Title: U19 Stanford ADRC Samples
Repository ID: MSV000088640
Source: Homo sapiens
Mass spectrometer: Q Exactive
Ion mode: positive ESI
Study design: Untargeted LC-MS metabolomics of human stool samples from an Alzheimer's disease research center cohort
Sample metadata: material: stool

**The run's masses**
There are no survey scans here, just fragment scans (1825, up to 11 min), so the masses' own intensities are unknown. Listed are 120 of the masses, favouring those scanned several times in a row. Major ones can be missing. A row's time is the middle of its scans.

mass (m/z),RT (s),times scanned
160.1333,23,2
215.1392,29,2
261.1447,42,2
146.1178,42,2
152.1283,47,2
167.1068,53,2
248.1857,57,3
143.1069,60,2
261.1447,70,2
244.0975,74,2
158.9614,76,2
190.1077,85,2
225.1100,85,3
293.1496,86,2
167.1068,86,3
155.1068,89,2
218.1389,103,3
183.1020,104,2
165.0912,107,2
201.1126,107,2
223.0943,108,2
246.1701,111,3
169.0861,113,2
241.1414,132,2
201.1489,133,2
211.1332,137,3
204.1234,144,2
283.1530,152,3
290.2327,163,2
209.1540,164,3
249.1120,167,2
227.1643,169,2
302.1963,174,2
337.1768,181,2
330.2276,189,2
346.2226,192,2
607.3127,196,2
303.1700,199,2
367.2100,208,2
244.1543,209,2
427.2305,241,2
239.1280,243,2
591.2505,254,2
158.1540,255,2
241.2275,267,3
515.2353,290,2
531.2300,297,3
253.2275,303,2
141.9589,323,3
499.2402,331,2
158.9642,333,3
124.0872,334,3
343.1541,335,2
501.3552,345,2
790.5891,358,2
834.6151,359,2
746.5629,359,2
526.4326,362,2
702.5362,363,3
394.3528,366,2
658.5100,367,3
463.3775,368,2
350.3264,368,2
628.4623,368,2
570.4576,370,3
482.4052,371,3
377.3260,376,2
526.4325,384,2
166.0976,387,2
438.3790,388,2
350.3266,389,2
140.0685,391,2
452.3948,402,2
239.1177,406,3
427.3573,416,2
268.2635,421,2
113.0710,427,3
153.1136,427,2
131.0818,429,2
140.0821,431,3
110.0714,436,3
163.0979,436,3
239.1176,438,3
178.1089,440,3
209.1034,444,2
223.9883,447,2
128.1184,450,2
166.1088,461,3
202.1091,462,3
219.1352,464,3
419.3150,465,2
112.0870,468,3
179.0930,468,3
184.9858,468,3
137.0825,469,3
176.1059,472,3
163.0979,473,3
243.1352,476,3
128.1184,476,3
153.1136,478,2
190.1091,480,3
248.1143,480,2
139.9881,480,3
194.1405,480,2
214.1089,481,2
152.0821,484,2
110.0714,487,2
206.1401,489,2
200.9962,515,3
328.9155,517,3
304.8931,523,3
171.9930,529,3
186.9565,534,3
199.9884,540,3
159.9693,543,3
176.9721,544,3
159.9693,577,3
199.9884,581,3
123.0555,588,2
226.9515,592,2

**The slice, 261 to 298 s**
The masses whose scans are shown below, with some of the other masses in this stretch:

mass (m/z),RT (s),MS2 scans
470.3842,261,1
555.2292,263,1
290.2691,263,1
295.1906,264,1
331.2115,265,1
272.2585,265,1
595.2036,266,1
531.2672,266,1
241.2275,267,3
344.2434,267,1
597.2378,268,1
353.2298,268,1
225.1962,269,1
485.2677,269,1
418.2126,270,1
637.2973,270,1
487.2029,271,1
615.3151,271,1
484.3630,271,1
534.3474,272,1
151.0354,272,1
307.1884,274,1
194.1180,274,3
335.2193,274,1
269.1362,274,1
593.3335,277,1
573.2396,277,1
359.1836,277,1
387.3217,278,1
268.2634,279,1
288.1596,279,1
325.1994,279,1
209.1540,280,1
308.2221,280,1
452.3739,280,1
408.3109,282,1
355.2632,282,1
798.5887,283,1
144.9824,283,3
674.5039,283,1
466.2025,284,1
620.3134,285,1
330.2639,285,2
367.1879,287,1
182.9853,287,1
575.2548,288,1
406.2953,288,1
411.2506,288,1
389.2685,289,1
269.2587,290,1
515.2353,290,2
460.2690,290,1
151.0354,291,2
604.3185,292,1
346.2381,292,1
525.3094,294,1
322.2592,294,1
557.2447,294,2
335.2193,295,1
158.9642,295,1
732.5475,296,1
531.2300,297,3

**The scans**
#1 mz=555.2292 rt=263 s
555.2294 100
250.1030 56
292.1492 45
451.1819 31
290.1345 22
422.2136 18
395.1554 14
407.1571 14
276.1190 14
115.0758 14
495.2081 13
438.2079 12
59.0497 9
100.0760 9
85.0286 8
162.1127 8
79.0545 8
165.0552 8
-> Tentative composition C33H32FN2O5+. Estimated probability 0.57.
Peaks:
  59.0497 = C3H7O+
  79.0545 = C6H7+
  85.0286 = C4H5O2+
  100.0760 = C5H10NO+
  115.0758 = C6H11O2+
  162.1127 = C7H16NO3+
  250.1030 = C17H13FN+
  276.1190 = C19H15FN+
  290.1345 = C20H17FN+
  292.1492 = C20H19FN+
  395.1554 = C26H20FN2O+
  407.1571 = C27H20FN2O+
  495.2081 = C31H28FN2O3+ (C2H4O2 lost)
  555.2294 = precursor

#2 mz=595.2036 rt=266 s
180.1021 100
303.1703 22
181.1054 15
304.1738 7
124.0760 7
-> Small ions: 124.0760 C7H10NO+. Ranked ion formulas (unconfirmed): C29H31N4O10+ 0.08.

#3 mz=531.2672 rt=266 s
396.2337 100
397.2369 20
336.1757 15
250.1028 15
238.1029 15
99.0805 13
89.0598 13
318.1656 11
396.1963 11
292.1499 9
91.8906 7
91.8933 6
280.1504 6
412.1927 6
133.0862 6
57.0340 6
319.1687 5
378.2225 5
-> C32H36FN2O4+; most likely C32H35FN2O4 as [M+H]+. No structure assigned. Estimated probability 0.93. Class: Pyrroles.
Peaks:
  57.0340 = C3H5O+
  99.0805 = C6H11O+
  238.1029 = C16H13FN+
  250.1028 = C17H13FN+
  280.1504 = C19H19FN+
  292.1499 = C20H19FN+
  318.1656 = C22H21FN+
Candidates for C32H35FN2O4 [M+H]+, with the chance of each:
  CC(O)CC(O)CCn1c(-c2ccc(F)cc2)c(-c2ccccc2)c(C(=O)Nc2ccc(O)cc2)c1C(C)C (in silico) (0.13)
  CC(O)CC(O)CCn1c(-c2ccc(F)cc2)c(-c2ccccc2)c(C(=O)Nc2ccccc2O)c1C(C)C (in silico) (0.05)
  other (0.82)

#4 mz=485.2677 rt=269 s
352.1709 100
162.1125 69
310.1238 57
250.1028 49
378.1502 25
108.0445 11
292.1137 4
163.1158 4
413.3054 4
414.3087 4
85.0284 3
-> Small ions: 162.1125 C7H16NO3+, 108.0445 C6H6NO+.

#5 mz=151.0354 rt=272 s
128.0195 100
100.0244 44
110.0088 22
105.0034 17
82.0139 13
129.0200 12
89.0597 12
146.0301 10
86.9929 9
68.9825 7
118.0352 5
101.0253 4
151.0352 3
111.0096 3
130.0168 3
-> Probably not a sample metabolite as such: magnesium adduct ion, MgC5H7N2O2+. Estimated probability 0.79.

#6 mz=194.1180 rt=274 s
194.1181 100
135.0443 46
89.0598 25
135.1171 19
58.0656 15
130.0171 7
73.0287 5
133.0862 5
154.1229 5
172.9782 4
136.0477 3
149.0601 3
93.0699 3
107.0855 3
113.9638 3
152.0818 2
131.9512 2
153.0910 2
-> Tentative composition C11H16NO2+. Estimated probability 0.66.
Peaks:
  58.0656 = C3H8N+
  73.0287 = C3H5O2+
  93.0699 = C7H9+
  107.0855 = C8H11+ (C3H5NO2 lost)
  135.0443 = C8H7O2+ (C3H9N lost)
  135.1171 = C10H15+ (CHNO2 lost)
  149.0601 = C9H9O2+ (C2H7N lost)
  153.0910 = C9H13O2+ (C2H3N lost)
  194.1181 = precursor
Candidates for C11H16NO2 [M]+, with the chance of each:
  (3-carboxyphenyl)methyl-trimethylazanium, C[N+](C)(C)Cc1cccc(C(=O)O)c1 (0.29)
  (4-carboxyphenyl)methyl-trimethylazanium, C[N+](C)(C)Cc1ccc(C(=O)O)cc1 (0.05)
  other (0.66)

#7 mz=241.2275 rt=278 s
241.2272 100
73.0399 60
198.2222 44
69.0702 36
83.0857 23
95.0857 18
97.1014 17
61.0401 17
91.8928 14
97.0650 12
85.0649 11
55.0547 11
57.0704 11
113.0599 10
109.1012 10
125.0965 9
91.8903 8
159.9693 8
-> C14H29N2O+; most likely C14H28N2O as [M+H]+. No structure assigned. Estimated probability 0.85.
Peaks:
  55.0547 = C4H7+
  57.0704 = C4H9+
  69.0702 = C5H9+
  73.0399 = C2H5N2O+
  83.0857 = C6H11+
  85.0649 = C5H9O+
  95.0857 = C7H11+
  97.0650 = C6H9O+
  97.1014 = C7H13+
  109.1012 = C8H13+
  125.0965 = C8H13O+
  198.2222 = C13H28N+ (HNCO lost)
  241.2272 = precursor
Candidates for C14H28N2O [M+H]+, with the chance of each:
  5,5-dipentyl-1,3-diazinan-2-one, CCCCCC1(CCCCC)CNC(=O)NC1 (0.08)
  4-undecylimidazolidin-2-one, CCCCCCCCCCCC1CNC(=O)N1 (0.08)
  other (0.84)

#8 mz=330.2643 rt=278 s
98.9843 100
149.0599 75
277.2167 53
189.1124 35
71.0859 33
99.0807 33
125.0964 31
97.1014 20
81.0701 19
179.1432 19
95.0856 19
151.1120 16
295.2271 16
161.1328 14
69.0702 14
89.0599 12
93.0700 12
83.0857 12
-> C18H36NO4+; most likely C18H32O4 as [M+NH4]+. No structure assigned. Estimated probability 0.93.
Peaks:
  69.0702 = C5H9+
  71.0859 = C5H11+
  81.0701 = C6H9+
  83.0857 = C6H11+
  93.0700 = C7H9+
  95.0856 = C7H11+
  97.1014 = C7H13+
  99.0807 = C6H11O+
  125.0964 = C8H13O+
  149.0599 = C9H9O2+
  151.1120 = C10H15O+
  161.1328 = C12H17+
  179.1432 = C12H19O+
  189.1124 = C9H17O4+
  277.2167 = C18H29O2+ (2 H2O + NH3 lost)
  295.2271 = C18H31O3+ (H2O + NH3 lost)

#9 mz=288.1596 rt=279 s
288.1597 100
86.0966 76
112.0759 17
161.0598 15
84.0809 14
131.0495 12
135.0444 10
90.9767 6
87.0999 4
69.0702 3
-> [M+H]+ of C17H21NO3; a weak lead is Piperanine, O=C(C=CCCc1ccc2c(c1)OCO2)N1CCCCC1 or something close to it. Estimated probability 0.62.
Peaks:
  69.0702 = C5H9+
  84.0809 = C5H10N+
  86.0966 = C5H12N+
  112.0759 = C6H10NO+
  131.0495 = C9H7O+
  135.0444 = C8H7O2+
  161.0598 = C10H9O2+
  288.1597 = precursor

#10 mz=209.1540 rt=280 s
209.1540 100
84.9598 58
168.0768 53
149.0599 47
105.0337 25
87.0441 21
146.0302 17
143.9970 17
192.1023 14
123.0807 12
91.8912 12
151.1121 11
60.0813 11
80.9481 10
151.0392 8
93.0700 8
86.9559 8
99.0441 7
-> Tentative composition C13H21O2+. This ion alone may not settle the call. Some main peaks are unassigned, so the spectrum may be mixed.

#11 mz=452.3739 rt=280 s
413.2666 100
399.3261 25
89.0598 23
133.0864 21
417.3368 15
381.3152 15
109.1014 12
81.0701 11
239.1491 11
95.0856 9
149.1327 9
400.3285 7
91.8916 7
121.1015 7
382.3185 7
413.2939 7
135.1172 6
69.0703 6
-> Tentative composition C27H50NO4+. Estimated probability 0.61.
Peaks:
  69.0703 = C5H9+
  81.0701 = C6H9+
  95.0856 = C7H11+
  109.1014 = C8H13+
  121.1015 = C9H13+
  135.1172 = C10H15+
  149.1327 = C11H17+
  381.3152 = C27H41O+
  399.3261 = C27H43O2+ (2 H2O + NH3 lost)
  417.3368 = C27H45O3+ (H2O + NH3 lost)

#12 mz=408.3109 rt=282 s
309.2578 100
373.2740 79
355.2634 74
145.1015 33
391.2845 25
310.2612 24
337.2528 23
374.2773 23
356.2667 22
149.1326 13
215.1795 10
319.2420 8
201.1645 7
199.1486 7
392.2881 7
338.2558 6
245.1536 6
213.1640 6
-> [M+NH4]+ of C24H38O4. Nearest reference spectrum 12-Ketolithocholic acid, CC(CCC(=O)O)C1CCC2C3CCC4CC(O)CCC4(C)C3CC(=O)C12C; the fit is partial, so an isomer is as likely.
Peaks:
  145.1015 = C11H13+
  149.1326 = C11H17+
  199.1486 = C15H19+
  201.1645 = C15H21+
  213.1640 = C16H21+
  215.1795 = C16H23+
  309.2578 = C23H33+
  337.2528 = C24H33O+
  355.2634 = C24H35O2+ (2 H2O + NH3 lost)
  373.2740 = C24H37O3+ (H2O + NH3 lost)
  391.2845 = C24H39O4+ (NH3 lost)

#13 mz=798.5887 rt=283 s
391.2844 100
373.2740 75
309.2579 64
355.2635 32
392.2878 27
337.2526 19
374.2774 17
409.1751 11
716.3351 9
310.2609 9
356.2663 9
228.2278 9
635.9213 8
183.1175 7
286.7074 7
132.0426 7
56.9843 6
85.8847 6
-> Comes out with scan 12, and together they fit one molecule, C24H38O4, as [M+NH4]+ there and [2M+NH4]+ here. [2M+NH4]+ of C24H38O4; best candidate, uncertain: 12-Ketolithocholic acid, CC(CCC(=O)O)C1CCC2C3CCC4CC(O)CCC4(C)C3CC(=O)C12C. This ion alone may not settle the call. Estimated probability 0.53.
Peaks:
  183.1175 = C14H15+
  309.2579 = C23H33+
  337.2526 = C24H33O+
  355.2635 = C24H35O2+
  373.2740 = C24H37O3+
  391.2844 = C24H39O4+
  409.1751 = C20H27NO8+•

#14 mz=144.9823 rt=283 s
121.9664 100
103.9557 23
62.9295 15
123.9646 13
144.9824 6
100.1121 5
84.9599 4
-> Likely inorganic or metal-containing ion. Estimated probability 0.80.

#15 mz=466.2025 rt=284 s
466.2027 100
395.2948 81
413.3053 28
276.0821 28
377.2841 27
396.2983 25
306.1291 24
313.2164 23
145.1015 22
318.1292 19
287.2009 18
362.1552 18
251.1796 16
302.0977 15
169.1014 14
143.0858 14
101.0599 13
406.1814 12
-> C27H29FNO5+; most likely C27H28FNO5 as [M+H]+. No structure assigned. This scan alone may not settle the call. Estimated probability 0.88.
Peaks:
  101.0599 = C5H9O2+
  143.0858 = C11H11+
  145.1015 = C11H13+
  169.1014 = C13H13+
  251.1796 = C19H23+
  276.0821 = C18H11FNO+
  302.0977 = C20H13FNO+
  306.1291 = C20H17FNO+
  406.1814 = C25H25FNO3+ (C2H4O2 lost)
  466.2027 = precursor
Candidates, with the chance of each:
  CC(C)c1c(C(=O)O)c(-c2ccccc2)c(-c2ccc(F)cc2)n1CCC1CC(O)CC(=O)O1 as [M+H]+ (0.07)
  CC(C)n1c(CCC2CC(O)CC(=O)O2)c(-c2ccc(F)cc2)c(-c2ccccc2)c1C(=O)O as [M+H]+ (0.06)
  CC(C)c1c2c(c(-c3ccc(F)cc3)n1CCC(O)CC(O)CC(=O)O)-c1ccccc1C2=O as [M+H]+ (in silico) (0.06)
  CC(C)c1c(C(=O)O)c(-c2ccccc2)c(-c2ccc(F)cc2)n1CCC(O)CC(O)CC(=O)O as [M+H-H2O]+ (0.03)
  other (0.78)

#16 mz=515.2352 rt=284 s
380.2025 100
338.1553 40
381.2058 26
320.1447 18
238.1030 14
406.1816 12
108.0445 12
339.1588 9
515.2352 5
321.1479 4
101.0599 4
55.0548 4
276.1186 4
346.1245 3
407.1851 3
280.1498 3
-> C31H32FN2O4+; most likely C31H31FN2O4 as [M+H]+. No structure assigned. Estimated probability 0.85.
Peaks:
  55.0548 = C4H7+
  101.0599 = C5H9O2+
  108.0445 = C6H6NO+
  238.1030 = C16H13FN+
  515.2352 = precursor
Candidates for C31H31FN2O4 [M+H]+, with the chance of each:
  CC(C)c1c(C(=O)Nc2ccc(O)cc2)c(-c2ccccc2)c(-c2ccc(F)cc2)n1CCCCC(=O)O (in silico) (0.16)
  other (0.84)

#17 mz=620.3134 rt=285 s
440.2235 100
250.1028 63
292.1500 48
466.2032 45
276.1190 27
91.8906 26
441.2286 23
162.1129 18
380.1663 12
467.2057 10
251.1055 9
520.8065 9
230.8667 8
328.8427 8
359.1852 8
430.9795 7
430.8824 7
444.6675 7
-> C35H43FN3O6+; most likely C35H39FN2O6 as [M+NH4]+. No structure assigned. Estimated probability 0.90. Class: Pyrroles.
Peaks:
  162.1129 = C7H16NO3+
  359.1852 = C21H27O5+
  466.2032 = C27H29FNO5+
Candidates for C35H39FN2O6 [M+NH4]+, with the chance of each:
  CC(C)c1c(C(=O)Nc2ccc(CCO)cc2)c(-c2ccccc2)c(-c2ccc(F)cc2)n1CCC(O)CC(O)CC(=O)O (0.29)
  CCOc1ccc(NC(=O)c2c(-c3ccccc3)c(-c3ccc(F)cc3)n(CCC(O)CC(O)CC(=O)O)c2C(C)C)cc1 (0.22)
  CC(C)c1c(C(=O)Nc2ccc(C(C)O)cc2)c(-c2ccccc2)c(-c2ccc(F)cc2)n1CCC(O)CC(O)CC(=O)O (0.10)
  other (0.39)

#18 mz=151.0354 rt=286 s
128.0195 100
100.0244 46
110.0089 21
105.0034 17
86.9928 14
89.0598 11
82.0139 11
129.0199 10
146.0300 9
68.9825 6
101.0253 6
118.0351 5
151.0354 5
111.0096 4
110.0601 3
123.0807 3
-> Probably not a sample metabolite as such: magnesium adduct ion, MgC5H7N2O2+. Estimated probability 0.79.

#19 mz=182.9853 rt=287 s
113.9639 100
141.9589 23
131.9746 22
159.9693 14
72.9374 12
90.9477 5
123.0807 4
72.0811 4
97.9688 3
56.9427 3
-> Likely inorganic or metal-containing ion. Estimated probability 0.80.

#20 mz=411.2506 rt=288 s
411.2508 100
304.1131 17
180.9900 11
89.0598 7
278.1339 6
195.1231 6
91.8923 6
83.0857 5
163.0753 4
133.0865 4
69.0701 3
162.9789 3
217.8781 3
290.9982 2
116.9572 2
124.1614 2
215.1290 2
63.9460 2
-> Ion formula C24H36NaO4+; adduct and structure open. This ion alone may not settle the call.

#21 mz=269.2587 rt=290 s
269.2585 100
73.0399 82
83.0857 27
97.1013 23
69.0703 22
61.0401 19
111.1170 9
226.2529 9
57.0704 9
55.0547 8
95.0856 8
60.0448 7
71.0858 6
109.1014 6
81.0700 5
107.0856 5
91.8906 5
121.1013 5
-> C16H33N2O+; most likely C16H32N2O as [M+H]+. No structure assigned. Estimated probability 0.80.
Peaks:
  55.0547 = C4H7+
  57.0704 = C4H9+
  60.0448 = C2H6NO+
  69.0703 = C5H9+
  71.0858 = C5H11+
  73.0399 = C2H5N2O+
  81.0700 = C6H9+
  83.0857 = C6H11+
  95.0856 = C7H11+
  97.1013 = C7H13+
  107.0856 = C8H11+
  109.1014 = C8H13+
  111.1170 = C8H15+
  121.1013 = C9H13+
  226.2529 = C15H32N+ (HNCO lost)
  269.2585 = precursor

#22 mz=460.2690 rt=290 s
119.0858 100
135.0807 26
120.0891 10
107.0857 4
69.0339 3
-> Tentative composition C26H38NO6+. This scan alone may not settle the call. Estimated probability 0.67.
Peaks:
  107.0857 = C8H11+
  119.0858 = C9H11+
  135.0807 = C9H11O+

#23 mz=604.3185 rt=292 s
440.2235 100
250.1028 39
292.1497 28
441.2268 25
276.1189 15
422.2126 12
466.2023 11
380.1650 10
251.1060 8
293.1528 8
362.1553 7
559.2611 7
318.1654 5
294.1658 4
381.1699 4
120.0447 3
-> C35H43FN3O5+; most likely C35H39FN2O5 as [M+NH4]+. No structure assigned. Estimated probability 0.90.
Peaks:
  250.1028 = C17H13FN+
  276.1189 = C19H15FN+
  292.1497 = C20H19FN+
  294.1658 = C20H21FN+
  318.1654 = C22H21FN+
  362.1553 = C23H21FNO2+
  466.2023 = C27H29FNO5+
  559.2611 = C33H36FN2O5+ (C2H7N lost)
Candidates for C35H39FN2O5 [M+NH4]+, with the chance of each:
  CCOC(=O)CC(O)CC(O)CCn1c(-c2ccc(F)cc2)c(-c2ccccc2)c(C(=O)Nc2ccccc2)c1C(C)C (0.13)
  other (0.87)

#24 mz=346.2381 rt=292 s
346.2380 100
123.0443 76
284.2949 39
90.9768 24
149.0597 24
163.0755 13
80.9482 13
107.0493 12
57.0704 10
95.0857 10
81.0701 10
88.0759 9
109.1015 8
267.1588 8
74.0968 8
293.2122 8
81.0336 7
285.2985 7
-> Tentative composition C21H32NO3+. Estimated probability 0.58.
Peaks:
  57.0704 = C4H9+
  74.0968 = C4H12N+
  81.0336 = C5H5O+
  81.0701 = C6H9+
  88.0759 = C4H10NO+
  95.0857 = C7H11+
  107.0493 = C7H7O+
  109.1015 = C8H13+
  123.0443 = C7H7O2+
  149.0597 = C9H9O2+
  163.0755 = C10H11O2+
  293.2122 = C18H29O3+ (C3H3N lost)
  346.2380 = precursor

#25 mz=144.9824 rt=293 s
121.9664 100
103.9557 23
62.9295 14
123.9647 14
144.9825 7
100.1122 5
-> Likely inorganic or metal-containing ion. Estimated probability 0.80.

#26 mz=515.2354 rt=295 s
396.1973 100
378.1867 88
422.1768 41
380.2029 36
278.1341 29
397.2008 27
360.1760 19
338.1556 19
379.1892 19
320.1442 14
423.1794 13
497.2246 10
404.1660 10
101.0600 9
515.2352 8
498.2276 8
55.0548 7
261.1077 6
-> Tentative composition C31H32FN2O4+. Estimated probability 0.54.
Peaks:
  55.0548 = C4H7+
  101.0600 = C5H9O2+
  261.1077 = C19H14F+
  278.1341 = C19H17FN+
  497.2246 = C31H30FN2O3+ (H2O lost)
  515.2352 = precursor
Candidates for C31H31FN2O4 [M+H]+, with the chance of each:
  CC(C)c1c(C(=O)Nc2ccccc2)c(-c2ccccc2)c(-c2ccc(F)cc2)n1CCC(O)CC(=O)O (0.19)
  other (0.81)

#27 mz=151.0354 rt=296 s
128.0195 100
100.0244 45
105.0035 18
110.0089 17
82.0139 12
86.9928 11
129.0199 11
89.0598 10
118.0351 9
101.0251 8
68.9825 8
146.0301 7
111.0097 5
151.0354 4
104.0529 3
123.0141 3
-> Probably not a sample metabolite as such: magnesium adduct ion, MgC5H7N2O2+. Estimated probability 0.79.

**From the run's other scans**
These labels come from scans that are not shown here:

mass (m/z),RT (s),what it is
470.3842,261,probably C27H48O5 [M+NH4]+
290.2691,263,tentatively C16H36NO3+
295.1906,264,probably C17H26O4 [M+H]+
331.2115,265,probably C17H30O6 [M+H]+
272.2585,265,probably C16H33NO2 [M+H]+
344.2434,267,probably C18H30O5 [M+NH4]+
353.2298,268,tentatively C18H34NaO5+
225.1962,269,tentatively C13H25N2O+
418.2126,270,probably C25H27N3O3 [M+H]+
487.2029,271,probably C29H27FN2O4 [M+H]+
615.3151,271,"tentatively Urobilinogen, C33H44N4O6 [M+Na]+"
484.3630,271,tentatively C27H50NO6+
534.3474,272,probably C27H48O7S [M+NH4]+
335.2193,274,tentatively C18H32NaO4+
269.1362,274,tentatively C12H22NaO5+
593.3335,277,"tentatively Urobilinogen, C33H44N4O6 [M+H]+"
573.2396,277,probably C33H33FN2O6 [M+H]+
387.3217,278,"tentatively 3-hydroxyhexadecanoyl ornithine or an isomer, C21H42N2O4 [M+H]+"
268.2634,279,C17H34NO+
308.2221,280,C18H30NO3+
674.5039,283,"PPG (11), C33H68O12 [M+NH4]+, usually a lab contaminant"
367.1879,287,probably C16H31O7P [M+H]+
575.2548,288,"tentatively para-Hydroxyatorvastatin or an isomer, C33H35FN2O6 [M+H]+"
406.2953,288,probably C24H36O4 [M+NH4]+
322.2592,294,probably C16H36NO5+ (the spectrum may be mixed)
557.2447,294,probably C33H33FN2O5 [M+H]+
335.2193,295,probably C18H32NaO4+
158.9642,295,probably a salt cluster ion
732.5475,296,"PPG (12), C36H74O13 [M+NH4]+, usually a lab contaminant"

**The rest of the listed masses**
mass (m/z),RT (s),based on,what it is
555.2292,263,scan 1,tentatively C33H32FN2O5+
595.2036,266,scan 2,unassigned
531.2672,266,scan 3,probably C32H35FN2O4 [M+H]+
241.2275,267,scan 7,probably C14H28N2O [M+H]+
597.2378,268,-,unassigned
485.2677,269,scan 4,unassigned
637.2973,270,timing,probably [M+2Na-H]+ of the molecule that gives 615.3151 (tentatively Urobilinogen)
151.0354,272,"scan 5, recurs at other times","probably a magnesium adduct ion (perhaps background, or a peak's tail)"
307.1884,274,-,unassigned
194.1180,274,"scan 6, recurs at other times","tentatively C11H16NO2+ (perhaps background, or a peak's tail)"
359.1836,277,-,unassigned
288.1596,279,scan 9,"tentatively Piperanine or an isomer, C17H21NO3 [M+H]+"
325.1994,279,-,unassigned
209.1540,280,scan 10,tentatively C13H21O2+ (the spectrum may be mixed)
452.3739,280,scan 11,tentatively C27H50NO4+
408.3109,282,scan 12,"tentatively 12-Ketolithocholic acid or an isomer, C24H38O4 [M+NH4]+"
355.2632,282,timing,probably [M+H-2H2O]+ of the molecule that gives 408.3109 (tentatively 12-Ketolithocholic acid or an isomer)
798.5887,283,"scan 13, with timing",probably [2M+NH4]+ of the molecule that gives 408.3109 (tentatively 12-Ketolithocholic acid or an isomer)
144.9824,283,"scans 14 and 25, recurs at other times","probably an inorganic or metal-containing ion (perhaps background, or a peak's tail)"
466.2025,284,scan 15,probably C27H28FNO5 [M+H]+
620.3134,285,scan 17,probably C35H39FN2O6 [M+NH4]+
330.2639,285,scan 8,probably C18H32O4 [M+NH4]+
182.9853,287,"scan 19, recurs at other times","probably an inorganic or metal-containing ion (perhaps background, or a peak's tail)"
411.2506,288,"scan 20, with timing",probably [M+Na]+ of the molecule that gives 406.2953 (C24H36O4)
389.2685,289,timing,probably [M+H]+ of the molecule that gives 406.2953 (C24H36O4)
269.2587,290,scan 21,probably C16H32N2O [M+H]+
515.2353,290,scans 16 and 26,probably C31H31FN2O4 [M+H]+
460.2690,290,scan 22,tentatively C26H38NO6+
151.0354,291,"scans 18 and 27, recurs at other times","probably a magnesium adduct ion (perhaps background, or a peak's tail)"
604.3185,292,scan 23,probably C35H39FN2O5 [M+NH4]+
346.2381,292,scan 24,tentatively C21H32NO3+
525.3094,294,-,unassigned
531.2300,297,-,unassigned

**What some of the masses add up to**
- At 271 s, 2 masses probably come from one molecule, tentatively Urobilinogen (C33H44N4O6): 615.3151 [M+Na]+ and 637.2973 [M+2Na-H]+.
- At 282 s, 3 masses probably come from one molecule, tentatively 12-Ketolithocholic acid or an isomer (C24H38O4): 408.3109 [M+NH4]+, 355.2632 [M+H-2H2O]+ and 798.5887 [2M+NH4]+.
- At 288 s, 3 masses probably come from one molecule, C24H36O4: 406.2953 [M+NH4]+, 389.2685 [M+H]+ and 411.2506 [M+Na]+.